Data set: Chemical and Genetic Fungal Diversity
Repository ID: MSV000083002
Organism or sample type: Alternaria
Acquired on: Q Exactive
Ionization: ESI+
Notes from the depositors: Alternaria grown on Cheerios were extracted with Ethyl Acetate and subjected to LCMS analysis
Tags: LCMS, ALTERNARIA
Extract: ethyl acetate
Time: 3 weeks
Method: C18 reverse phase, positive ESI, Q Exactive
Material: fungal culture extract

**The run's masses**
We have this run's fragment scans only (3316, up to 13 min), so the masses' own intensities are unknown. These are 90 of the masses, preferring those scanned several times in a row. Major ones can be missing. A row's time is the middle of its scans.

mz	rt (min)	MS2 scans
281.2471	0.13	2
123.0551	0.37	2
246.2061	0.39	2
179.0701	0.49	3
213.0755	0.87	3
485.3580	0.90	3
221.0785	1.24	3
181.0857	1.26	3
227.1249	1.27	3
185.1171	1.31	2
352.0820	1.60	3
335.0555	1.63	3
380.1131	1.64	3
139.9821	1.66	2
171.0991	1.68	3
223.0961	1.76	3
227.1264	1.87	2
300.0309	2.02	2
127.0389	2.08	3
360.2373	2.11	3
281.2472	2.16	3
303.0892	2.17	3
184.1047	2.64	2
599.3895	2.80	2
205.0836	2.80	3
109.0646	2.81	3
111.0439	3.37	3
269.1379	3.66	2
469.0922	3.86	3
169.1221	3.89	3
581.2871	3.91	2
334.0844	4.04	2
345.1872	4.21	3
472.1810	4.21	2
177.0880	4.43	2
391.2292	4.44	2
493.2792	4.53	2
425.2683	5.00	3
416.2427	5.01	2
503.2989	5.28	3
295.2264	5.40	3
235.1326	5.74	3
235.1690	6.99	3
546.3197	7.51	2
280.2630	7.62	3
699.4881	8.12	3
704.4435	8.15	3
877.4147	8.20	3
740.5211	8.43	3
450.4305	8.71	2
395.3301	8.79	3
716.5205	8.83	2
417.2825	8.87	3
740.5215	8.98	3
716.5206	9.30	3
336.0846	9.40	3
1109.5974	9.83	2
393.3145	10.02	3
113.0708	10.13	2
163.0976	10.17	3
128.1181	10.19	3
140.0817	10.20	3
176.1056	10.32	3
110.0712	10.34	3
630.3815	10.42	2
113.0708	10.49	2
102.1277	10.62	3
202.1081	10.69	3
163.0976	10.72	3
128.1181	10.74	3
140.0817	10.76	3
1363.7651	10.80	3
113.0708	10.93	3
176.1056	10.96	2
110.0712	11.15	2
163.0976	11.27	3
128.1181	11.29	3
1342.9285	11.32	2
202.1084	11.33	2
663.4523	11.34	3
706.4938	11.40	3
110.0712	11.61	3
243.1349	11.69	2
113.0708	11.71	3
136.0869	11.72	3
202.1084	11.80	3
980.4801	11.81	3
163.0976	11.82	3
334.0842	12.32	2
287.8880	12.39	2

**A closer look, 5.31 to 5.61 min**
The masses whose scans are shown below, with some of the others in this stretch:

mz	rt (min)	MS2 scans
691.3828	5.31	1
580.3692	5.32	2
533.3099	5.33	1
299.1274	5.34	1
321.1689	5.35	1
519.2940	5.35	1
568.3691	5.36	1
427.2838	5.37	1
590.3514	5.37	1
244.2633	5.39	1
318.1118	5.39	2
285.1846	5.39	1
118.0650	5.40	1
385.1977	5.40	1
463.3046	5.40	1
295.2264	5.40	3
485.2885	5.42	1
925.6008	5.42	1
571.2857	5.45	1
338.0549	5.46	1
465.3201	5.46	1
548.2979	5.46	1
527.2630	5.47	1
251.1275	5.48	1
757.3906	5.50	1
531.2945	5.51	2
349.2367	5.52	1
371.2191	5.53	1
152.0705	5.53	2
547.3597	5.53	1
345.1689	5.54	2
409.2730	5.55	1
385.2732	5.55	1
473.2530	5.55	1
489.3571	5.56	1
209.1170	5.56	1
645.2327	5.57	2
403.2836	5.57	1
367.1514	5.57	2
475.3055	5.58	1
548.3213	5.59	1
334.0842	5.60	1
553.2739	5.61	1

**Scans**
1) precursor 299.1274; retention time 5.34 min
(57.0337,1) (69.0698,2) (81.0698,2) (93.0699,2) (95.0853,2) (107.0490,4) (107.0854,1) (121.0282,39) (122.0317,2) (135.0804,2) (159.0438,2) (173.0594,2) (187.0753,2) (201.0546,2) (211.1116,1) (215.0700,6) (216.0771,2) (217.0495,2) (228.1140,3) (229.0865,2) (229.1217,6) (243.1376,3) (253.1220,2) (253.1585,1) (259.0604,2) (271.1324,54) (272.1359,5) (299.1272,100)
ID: Composition C18H19O4+; not identified further.
Peak assignments:
107.0490 C7H7O+
121.0282 C7H5O2+
173.0594 C11H9O2+
187.0753 C12H11O2+
215.0700 C13H11O3+
229.1217 C15H17O2+
243.1376 C16H19O2+
271.1324 C17H19O3+
299.1272 C18H19O4+ precursor

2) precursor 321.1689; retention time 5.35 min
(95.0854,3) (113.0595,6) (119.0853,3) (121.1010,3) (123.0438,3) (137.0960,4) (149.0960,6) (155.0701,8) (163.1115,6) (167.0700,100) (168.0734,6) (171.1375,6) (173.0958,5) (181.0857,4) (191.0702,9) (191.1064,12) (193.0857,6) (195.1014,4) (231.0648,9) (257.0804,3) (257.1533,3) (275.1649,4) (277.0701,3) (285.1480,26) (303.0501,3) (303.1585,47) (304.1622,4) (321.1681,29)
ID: Likely formula C18H24O5 ([M+H]+, ion C18H25O5+).
Peak assignments:
113.0595 C6H9O2+
149.0960 C10H13O+
155.0701 C8H11O3+
163.1115 C11H15O+
167.0700 C9H11O3+
171.1375 C10H19O2+
173.0958 C12H13O+
191.0702 C11H11O3+
191.1064 C12H15O2+
193.0857 C11H13O3+
195.1014 C11H15O3+
285.1480 C18H21O3+
303.1585 C18H23O4+
321.1681 C18H25O5+ precursor

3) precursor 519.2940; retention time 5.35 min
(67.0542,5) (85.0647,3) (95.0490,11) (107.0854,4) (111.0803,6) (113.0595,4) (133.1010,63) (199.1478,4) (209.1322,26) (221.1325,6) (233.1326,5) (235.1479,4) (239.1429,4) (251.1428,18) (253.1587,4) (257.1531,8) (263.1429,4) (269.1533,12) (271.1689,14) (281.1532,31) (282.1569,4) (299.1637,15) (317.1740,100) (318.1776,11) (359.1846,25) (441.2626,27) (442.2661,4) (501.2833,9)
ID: Composition C29H43O8+; not identified further.
Peak assignments:
67.0542 C5H7+
95.0490 C6H7O+
111.0803 C7H11O+
113.0595 C6H9O2+
133.1010 C10H13+
209.1322 C16H17+
221.1325 C17H17+
233.1326 C18H17+
239.1429 C17H19O+
251.1428 C18H19O+
253.1587 C18H21O+
257.1531 C17H21O2+
269.1533 C18H21O2+
271.1689 C18H23O2+
281.1532 C19H21O2+
299.1637 C19H23O3+
317.1740 C19H25O4+
359.1846 C21H27O5+
441.2626 C27H37O5+
501.2833 C29H41O7+

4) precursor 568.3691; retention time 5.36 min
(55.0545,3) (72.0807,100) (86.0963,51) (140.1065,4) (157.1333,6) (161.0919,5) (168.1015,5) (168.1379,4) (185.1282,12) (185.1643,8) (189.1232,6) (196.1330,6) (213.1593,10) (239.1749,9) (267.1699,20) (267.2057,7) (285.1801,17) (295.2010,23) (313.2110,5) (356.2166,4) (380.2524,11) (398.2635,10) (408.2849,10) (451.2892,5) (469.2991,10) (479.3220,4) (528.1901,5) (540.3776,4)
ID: Tentatively CCCCC1CC(=O)NCC(=O)NC(C(C)C)C(=O)NC(CC(C)C)C(=O)NC(C)C(=O)NC(C(C)C)C(=O)O1 or a related isomer (C28H49N5O7, [M+H]+).
Peak assignments:
72.0807 C4H10N+
86.0963 C5H12N+
157.1333 C8H17N2O+
161.0919 C6H13N2O3+
168.1015 C9H14NO2+
185.1282 C9H17N2O2+
185.1643 C10H21N2O+
189.1232 C8H17N2O3+
196.1330 C11H18NO2+
213.1593 C11H21N2O2+
239.1749 C13H23N2O2+
267.1699 C14H23N2O3+
267.2057 C15H27N2O2+
285.1801 C14H25N2O4+
295.2010 C16H27N2O3+
313.2110 C16H29N2O4+
356.2166 C17H30N3O5+
398.2635 C20H36N3O5+
408.2849 C22H38N3O4+

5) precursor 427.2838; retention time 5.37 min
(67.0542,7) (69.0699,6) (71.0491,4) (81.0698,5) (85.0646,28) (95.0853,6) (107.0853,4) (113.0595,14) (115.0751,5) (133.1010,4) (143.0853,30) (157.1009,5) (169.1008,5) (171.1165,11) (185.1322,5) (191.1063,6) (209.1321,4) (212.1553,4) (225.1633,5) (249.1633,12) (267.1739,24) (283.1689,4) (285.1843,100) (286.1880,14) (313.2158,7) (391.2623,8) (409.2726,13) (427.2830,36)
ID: Composition C27H39O4+; not identified further.
Peak assignments:
67.0542 C5H7+
69.0699 C5H9+
71.0491 C4H7O+
81.0698 C6H9+
85.0646 C5H9O+
95.0853 C7H11+
107.0853 C8H11+
113.0595 C6H9O2+
115.0751 C6H11O2+
143.0853 C11H11+
157.1009 C12H13+
169.1008 C13H13+
171.1165 C13H15+
185.1322 C14H17+
191.1063 C12H15O2+
225.1633 C17H21+
249.1633 C19H21+
267.1739 C19H23O+
283.1689 C19H23O2+
285.1843 C19H25O2+
313.2158 C21H29O2+
391.2623 C27H35O2+
409.2726 C27H37O3+
427.2830 C27H39O4+ precursor

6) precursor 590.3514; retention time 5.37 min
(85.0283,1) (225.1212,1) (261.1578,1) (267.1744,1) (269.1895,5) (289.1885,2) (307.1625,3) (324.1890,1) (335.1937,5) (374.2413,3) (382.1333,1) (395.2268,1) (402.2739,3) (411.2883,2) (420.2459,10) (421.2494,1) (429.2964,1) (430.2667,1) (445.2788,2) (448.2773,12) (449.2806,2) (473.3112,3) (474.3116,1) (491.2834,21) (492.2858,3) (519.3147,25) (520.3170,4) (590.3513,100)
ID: Appears at about the same time as scan 4, and the two masses fit one molecule, C28H49N5O7, as [M+H]+ there and [M+Na]+ here. The ion is then C28H49N5NaO7+.
Peak assignments:
267.1744 C19H23O+
269.1895 C19H25O+
289.1885 C15H26N2NaO2+
307.1625 C14H24N2NaO4+
324.1890 C14H27N3NaO4+
335.1937 C16H28N2NaO4+
374.2413 C19H33N3NaO3+
402.2739 C23H36N3O3+
473.3112 C26H41N4O4+
491.2834 C23H40N4NaO6+
519.3147 C25H44N4NaO6+
590.3513 C28H49N5NaO7+ precursor

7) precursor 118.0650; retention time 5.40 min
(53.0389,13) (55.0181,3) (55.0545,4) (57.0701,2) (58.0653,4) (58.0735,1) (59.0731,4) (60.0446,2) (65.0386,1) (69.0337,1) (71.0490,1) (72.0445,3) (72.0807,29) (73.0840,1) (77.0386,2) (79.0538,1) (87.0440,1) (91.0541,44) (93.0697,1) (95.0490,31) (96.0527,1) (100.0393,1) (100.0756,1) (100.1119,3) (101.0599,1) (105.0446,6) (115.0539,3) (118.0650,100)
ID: Tentative composition C8H8N+.

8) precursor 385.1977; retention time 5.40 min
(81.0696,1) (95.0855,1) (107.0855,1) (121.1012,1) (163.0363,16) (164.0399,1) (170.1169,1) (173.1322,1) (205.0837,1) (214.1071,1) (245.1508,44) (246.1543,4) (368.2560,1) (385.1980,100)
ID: Likely formula C21H30O5 ([M+Na]+, ion C21H30NaO5+).
Possible structures for C21H30O5 [M+Na]+ (probability):
Talarolutin A, CC1CC(=O)C2=C(O1)OC1(C)CCC3C(C)(C)C(O)CC(=O)C3(C)C1C2 (0.06)
CC1CC(=O)C2=C(O1)OC1(C)CCC3(O)C(C)(C)CCC(=O)C3(C)C1C2 (0.04)
none of these (0.90)
Peak assignments:
163.0363 C7H8NaO3+
245.1508 C14H22NaO2+
385.1980 C21H30NaO5+ precursor

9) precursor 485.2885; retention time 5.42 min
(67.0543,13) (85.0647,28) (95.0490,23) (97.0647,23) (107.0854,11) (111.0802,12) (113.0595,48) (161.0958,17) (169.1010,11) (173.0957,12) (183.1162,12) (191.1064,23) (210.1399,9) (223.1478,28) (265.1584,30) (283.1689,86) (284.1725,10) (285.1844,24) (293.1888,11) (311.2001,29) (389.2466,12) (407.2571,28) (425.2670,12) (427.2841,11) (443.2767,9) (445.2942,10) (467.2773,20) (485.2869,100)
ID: Tentative composition C27H42NaO6+. Another ion of the same compound would help confirm this.
Peak assignments:
67.0543 C5H7+
85.0647 C5H9O+
95.0490 C6H7O+
97.0647 C6H9O+
107.0854 C8H11+
111.0802 C7H11O+
113.0595 C6H9O2+
161.0958 C11H13O+
169.1010 C13H13+
173.0957 C12H13O+
183.1162 C14H15+
191.1064 C12H15O2+
210.1399 C16H18+•
223.1478 C17H19+
265.1584 C19H21O+
283.1689 C19H23O2+
285.1844 C19H25O2+
311.2001 C21H27O2+
389.2466 C27H33O2+
407.2571 C27H35O3+
427.2841 C27H39O4+
443.2767 C25H40NaO5+
445.2942 C27H41O5+
467.2773 C27H40NaO5+
485.2869 C27H42NaO6+ precursor

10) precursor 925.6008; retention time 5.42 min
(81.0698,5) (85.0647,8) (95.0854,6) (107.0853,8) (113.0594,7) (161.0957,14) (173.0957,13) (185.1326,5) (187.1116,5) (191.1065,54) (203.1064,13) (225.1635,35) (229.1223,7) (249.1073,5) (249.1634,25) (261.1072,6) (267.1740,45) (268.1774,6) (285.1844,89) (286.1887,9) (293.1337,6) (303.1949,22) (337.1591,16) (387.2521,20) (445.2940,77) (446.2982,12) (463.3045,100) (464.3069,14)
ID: Composition C54H85O12+; not identified further. Class: Steroids and steroid derivatives.
Peak assignments:
81.0698 C6H9+
85.0647 C5H9O+
95.0854 C7H11+
107.0853 C8H11+
113.0594 C6H9O2+
161.0957 C11H13O+
173.0957 C12H13O+
185.1326 C14H17+
187.1116 C13H15O+
191.1065 C12H15O2+
203.1064 C13H15O2+
225.1635 C17H21+
229.1223 C15H17O2+
249.1634 C19H21+
267.1740 C19H23O+
285.1844 C19H25O2+
303.1949 C19H27O3+
337.1591 C25H21O+
387.2521 C24H35O4+
445.2940 C27H41O5+
463.3045 C27H43O6+

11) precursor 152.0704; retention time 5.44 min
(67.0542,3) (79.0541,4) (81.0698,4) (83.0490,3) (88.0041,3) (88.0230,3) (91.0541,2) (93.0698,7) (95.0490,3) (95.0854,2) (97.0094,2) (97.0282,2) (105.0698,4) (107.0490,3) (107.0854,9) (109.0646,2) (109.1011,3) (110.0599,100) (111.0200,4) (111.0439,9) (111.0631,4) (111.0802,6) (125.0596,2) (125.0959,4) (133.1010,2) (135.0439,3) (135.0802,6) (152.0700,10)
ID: Tentatively Acetaminophen, CC(=O)Nc1ccc(O)cc1 (C8H9NO2, [M+H]+).
Possible structures for C8H9NO2 [M+H]+ (probability):
Acetaminophen, CC(=O)Nc1ccc(O)cc1 (0.50)
3-Acetamidophenol, CC(=O)Nc1cccc(O)c1 (0.13)
N-(6-oxocyclohexa-1,4-dien-1-yl)acetamide, CC(=O)NC1=CCC=CC1=O (0.03)
none of these (0.34)
Peak assignments:
81.0698 C6H9+
93.0698 C7H9+
110.0599 C6H8NO+
111.0439 C6H7O2+
152.0700 C8H10NO2+ precursor

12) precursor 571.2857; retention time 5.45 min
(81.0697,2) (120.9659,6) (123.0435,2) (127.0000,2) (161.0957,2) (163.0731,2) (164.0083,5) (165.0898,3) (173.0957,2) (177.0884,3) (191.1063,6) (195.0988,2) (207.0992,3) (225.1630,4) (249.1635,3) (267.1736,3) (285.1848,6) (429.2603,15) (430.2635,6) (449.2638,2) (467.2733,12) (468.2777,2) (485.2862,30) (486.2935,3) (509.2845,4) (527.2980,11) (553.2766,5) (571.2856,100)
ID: Likely formula C30H44O9 ([M+Na]+, ion C30H44NaO9+).
Peak assignments:
81.0697 C6H9+
123.0435 C7H7O2+
127.0000 C3H4NaO4+
161.0957 C11H13O+
163.0731 C8H12NaO2+
164.0083 C6H5NaO4+•
165.0898 C10H13O2+
173.0957 C12H13O+
177.0884 C9H14NaO2+
191.1063 C12H15O2+
195.0988 C9H16NaO3+
207.0992 C10H16NaO3+
225.1630 C17H21+
249.1635 C19H21+
267.1736 C19H23O+
285.1848 C19H25O2+
429.2603 C24H38NaO5+
485.2862 C27H42NaO6+
486.2935 C27H43NaO6+•
527.2980 C29H44NaO7+
553.2766 C30H42NaO8+
571.2856 C30H44NaO9+ precursor

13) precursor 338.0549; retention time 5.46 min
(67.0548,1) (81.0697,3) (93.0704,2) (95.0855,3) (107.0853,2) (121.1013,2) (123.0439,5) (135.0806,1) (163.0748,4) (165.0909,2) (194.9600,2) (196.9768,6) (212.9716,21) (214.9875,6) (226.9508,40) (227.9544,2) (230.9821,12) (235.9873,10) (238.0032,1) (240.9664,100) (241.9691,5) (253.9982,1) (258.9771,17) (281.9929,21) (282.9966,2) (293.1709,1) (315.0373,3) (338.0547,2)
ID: Likely inorganic or metal-containing ion.

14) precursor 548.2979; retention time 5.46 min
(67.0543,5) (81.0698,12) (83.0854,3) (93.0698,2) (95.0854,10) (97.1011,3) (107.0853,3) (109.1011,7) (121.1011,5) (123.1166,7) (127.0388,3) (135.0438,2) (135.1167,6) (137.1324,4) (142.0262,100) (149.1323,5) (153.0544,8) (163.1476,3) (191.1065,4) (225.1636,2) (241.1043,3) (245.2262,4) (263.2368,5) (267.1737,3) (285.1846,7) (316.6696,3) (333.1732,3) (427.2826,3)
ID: Tentatively AKML D, CC1CCCC=CCCCCCCCCC(O)C(O)C2OC2C(OP(=O)(O)OCCN)CC=CC(=O)O1 (C26H46NO9P, [M+H]+).
Possible structures for C26H46NO9P [M+H]+ (probability):
AKML D, CC1CCCC=CCCCCCCCCC(O)C(O)C2OC2C(OP(=O)(O)OCCN)CC=CC(=O)O1 (0.66)
none of these (0.34)
Peak assignments:
67.0543 C5H7+
81.0698 C6H9+
95.0854 C7H11+
109.1011 C8H13+
121.1011 C9H13+
123.1166 C9H15+
135.1167 C10H15+
142.0262 C2H9NO4P+
149.1323 C11H17+
153.0544 C8H9O3+
191.1065 C12H15O2+
263.2368 C18H31O+
285.1846 C19H25O2+

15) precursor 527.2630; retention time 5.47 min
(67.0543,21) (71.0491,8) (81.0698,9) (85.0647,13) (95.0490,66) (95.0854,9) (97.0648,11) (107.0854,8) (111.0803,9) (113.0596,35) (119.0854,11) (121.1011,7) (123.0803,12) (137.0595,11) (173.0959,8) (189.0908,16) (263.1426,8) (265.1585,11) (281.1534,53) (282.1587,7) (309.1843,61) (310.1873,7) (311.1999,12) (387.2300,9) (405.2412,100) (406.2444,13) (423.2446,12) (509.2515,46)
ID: Composition C30H39O8+; not identified further.
Peak assignments:
67.0543 C5H7+
71.0491 C4H7O+
81.0698 C6H9+
85.0647 C5H9O+
95.0490 C6H7O+
95.0854 C7H11+
97.0648 C6H9O+
107.0854 C8H11+
111.0803 C7H11O+
113.0596 C6H9O2+
119.0854 C9H11+
121.1011 C9H13+
123.0803 C8H11O+
137.0595 C8H9O2+
173.0959 C12H13O+
189.0908 C12H13O2+
263.1426 C19H19O+
265.1585 C19H21O+
281.1534 C19H21O2+
309.1843 C21H25O2+
311.1999 C21H27O2+
387.2300 C27H31O2+
405.2412 C27H33O3+
509.2515 C30H37O7+

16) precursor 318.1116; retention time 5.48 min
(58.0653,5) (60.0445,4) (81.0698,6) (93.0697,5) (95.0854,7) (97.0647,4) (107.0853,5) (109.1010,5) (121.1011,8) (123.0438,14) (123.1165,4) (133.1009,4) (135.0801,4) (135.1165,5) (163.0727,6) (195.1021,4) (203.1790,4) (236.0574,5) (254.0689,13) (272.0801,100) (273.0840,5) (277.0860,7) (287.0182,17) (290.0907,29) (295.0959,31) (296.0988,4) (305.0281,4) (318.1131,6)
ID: Fragments with one fitting formula: 135.1165 C10H15+, 123.0438 C7H7O2+, 121.1011 C9H13+, 109.1010 C8H13+, 95.0854 C7H11+, 81.0698 C6H9+, 58.0653 C3H8N+. No formula scored well. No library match.

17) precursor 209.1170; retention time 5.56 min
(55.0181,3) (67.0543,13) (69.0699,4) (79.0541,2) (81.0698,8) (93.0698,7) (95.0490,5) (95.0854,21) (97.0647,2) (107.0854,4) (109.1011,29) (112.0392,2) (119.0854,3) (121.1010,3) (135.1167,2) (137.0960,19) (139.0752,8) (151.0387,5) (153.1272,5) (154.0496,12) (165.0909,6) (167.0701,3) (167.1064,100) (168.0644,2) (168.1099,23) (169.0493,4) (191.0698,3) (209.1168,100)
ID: Composition C12H17O3+; not identified further.
Peak assignments:
67.0543 C5H7+
69.0699 C5H9+
81.0698 C6H9+
93.0698 C7H9+
95.0490 C6H7O+
95.0854 C7H11+
109.1011 C8H13+
137.0960 C9H13O+
139.0752 C8H11O2+
151.0387 C8H7O3+
153.1272 C10H17O+
165.0909 C10H13O2+
167.1064 C10H15O2+
209.1168 C12H17O3+ precursor

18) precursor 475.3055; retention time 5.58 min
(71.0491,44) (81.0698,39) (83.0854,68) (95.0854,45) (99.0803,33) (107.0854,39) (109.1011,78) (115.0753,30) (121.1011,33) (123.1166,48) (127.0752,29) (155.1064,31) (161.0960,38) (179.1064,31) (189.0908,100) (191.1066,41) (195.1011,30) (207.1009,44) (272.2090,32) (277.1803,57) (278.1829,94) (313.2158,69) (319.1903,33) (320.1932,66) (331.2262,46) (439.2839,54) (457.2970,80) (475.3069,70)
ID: Composition C28H43O6+; not identified further. Class: Steroids and steroid derivatives.
Peak assignments:
71.0491 C4H7O+
81.0698 C6H9+
83.0854 C6H11+
95.0854 C7H11+
99.0803 C6H11O+
107.0854 C8H11+
109.1011 C8H13+
115.0753 C6H11O2+
121.1011 C9H13+
123.1166 C9H15+
127.0752 C7H11O2+
155.1064 C9H15O2+
161.0960 C11H13O+
179.1064 C11H15O2+
189.0908 C12H13O2+
191.1066 C12H15O2+
195.1011 C11H15O3+
207.1009 C12H15O3+
277.1803 C17H25O3+
313.2158 C21H29O2+
319.1903 C19H27O4+
331.2262 C21H31O3+
439.2839 C28H39O4+
475.3069 C28H43O6+ precursor

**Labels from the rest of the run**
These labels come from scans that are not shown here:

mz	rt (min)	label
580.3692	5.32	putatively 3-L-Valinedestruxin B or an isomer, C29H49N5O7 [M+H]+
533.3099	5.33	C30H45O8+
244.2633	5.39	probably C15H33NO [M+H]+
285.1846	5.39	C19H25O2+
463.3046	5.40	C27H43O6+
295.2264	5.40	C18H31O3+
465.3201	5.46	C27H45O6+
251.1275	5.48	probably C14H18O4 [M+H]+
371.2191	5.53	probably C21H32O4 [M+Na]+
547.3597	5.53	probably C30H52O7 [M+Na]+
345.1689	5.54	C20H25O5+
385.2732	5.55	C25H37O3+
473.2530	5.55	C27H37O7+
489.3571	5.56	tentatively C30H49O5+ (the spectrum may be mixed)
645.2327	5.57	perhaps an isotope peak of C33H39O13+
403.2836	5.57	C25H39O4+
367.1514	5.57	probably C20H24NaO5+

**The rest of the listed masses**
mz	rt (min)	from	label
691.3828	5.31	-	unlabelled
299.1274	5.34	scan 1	C18H19O4+
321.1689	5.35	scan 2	probably C18H24O5 [M+H]+
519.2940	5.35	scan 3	C29H43O8+
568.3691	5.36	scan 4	tentatively CCCCC1CC(=O)NCC(=O)NC(C(C)C)C(=O)NC(CC(C)C)C(=O)NC(C)C(=O)NC(C(C)C)C(=O)O1 or an isomer, C28H49N5O7 [M+H]+
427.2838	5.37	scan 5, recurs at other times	C27H39O4+ (perhaps background, or a peak's tail)
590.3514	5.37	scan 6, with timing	probably [M+Na]+ of the molecule that gives 568.3691 (C28H49N5O7)
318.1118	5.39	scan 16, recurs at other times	unlabelled (perhaps background, or a peak's tail)
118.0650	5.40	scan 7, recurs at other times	tentatively C8H8N+ (perhaps background, or a peak's tail)
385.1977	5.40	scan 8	probably C21H30O5 [M+Na]+
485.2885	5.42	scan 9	tentatively C27H42NaO6+
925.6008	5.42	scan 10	C54H85O12+
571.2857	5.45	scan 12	probably C30H44O9 [M+Na]+
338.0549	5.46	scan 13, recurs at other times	probably an inorganic or metal-containing ion (perhaps background, or a peak's tail)
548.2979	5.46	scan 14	tentatively AKML D, C26H46NO9P [M+H]+
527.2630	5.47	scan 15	C30H39O8+
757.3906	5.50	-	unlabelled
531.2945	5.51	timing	probably [M+H-H2O]+ of the molecule that gives 571.2857 (C30H44O9)
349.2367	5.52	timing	probably [M+H]+ of the molecule that gives 371.2191 (C21H32O4)
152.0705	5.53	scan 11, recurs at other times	tentatively Acetaminophen, C8H9NO2 [M+H]+ (perhaps background, or a peak's tail)
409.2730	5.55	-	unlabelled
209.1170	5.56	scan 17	C12H17O3+
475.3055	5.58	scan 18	C28H43O6+
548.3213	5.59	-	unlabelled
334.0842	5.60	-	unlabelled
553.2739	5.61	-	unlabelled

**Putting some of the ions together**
- At 5.36 min, 2 masses probably come from one molecule, tentatively CCCCC1CC(=O)NCC(=O)NC(C(C)C)C(=O)NC(CC(C)C)C(=O)NC(C)C(=O)NC(C(C)C)C(=O)O1 or an isomer (C28H49N5O7): 568.3691 [M+H]+ and 590.3514 [M+Na]+.
- At 5.45 min, 2 masses probably come from one molecule, C30H44O9: 571.2857 [M+Na]+ and 531.2945 [M+H-H2O]+.
- At 5.53 min, 2 masses probably come from one molecule, C21H32O4: 371.2191 [M+Na]+ and 349.2367 [M+H]+.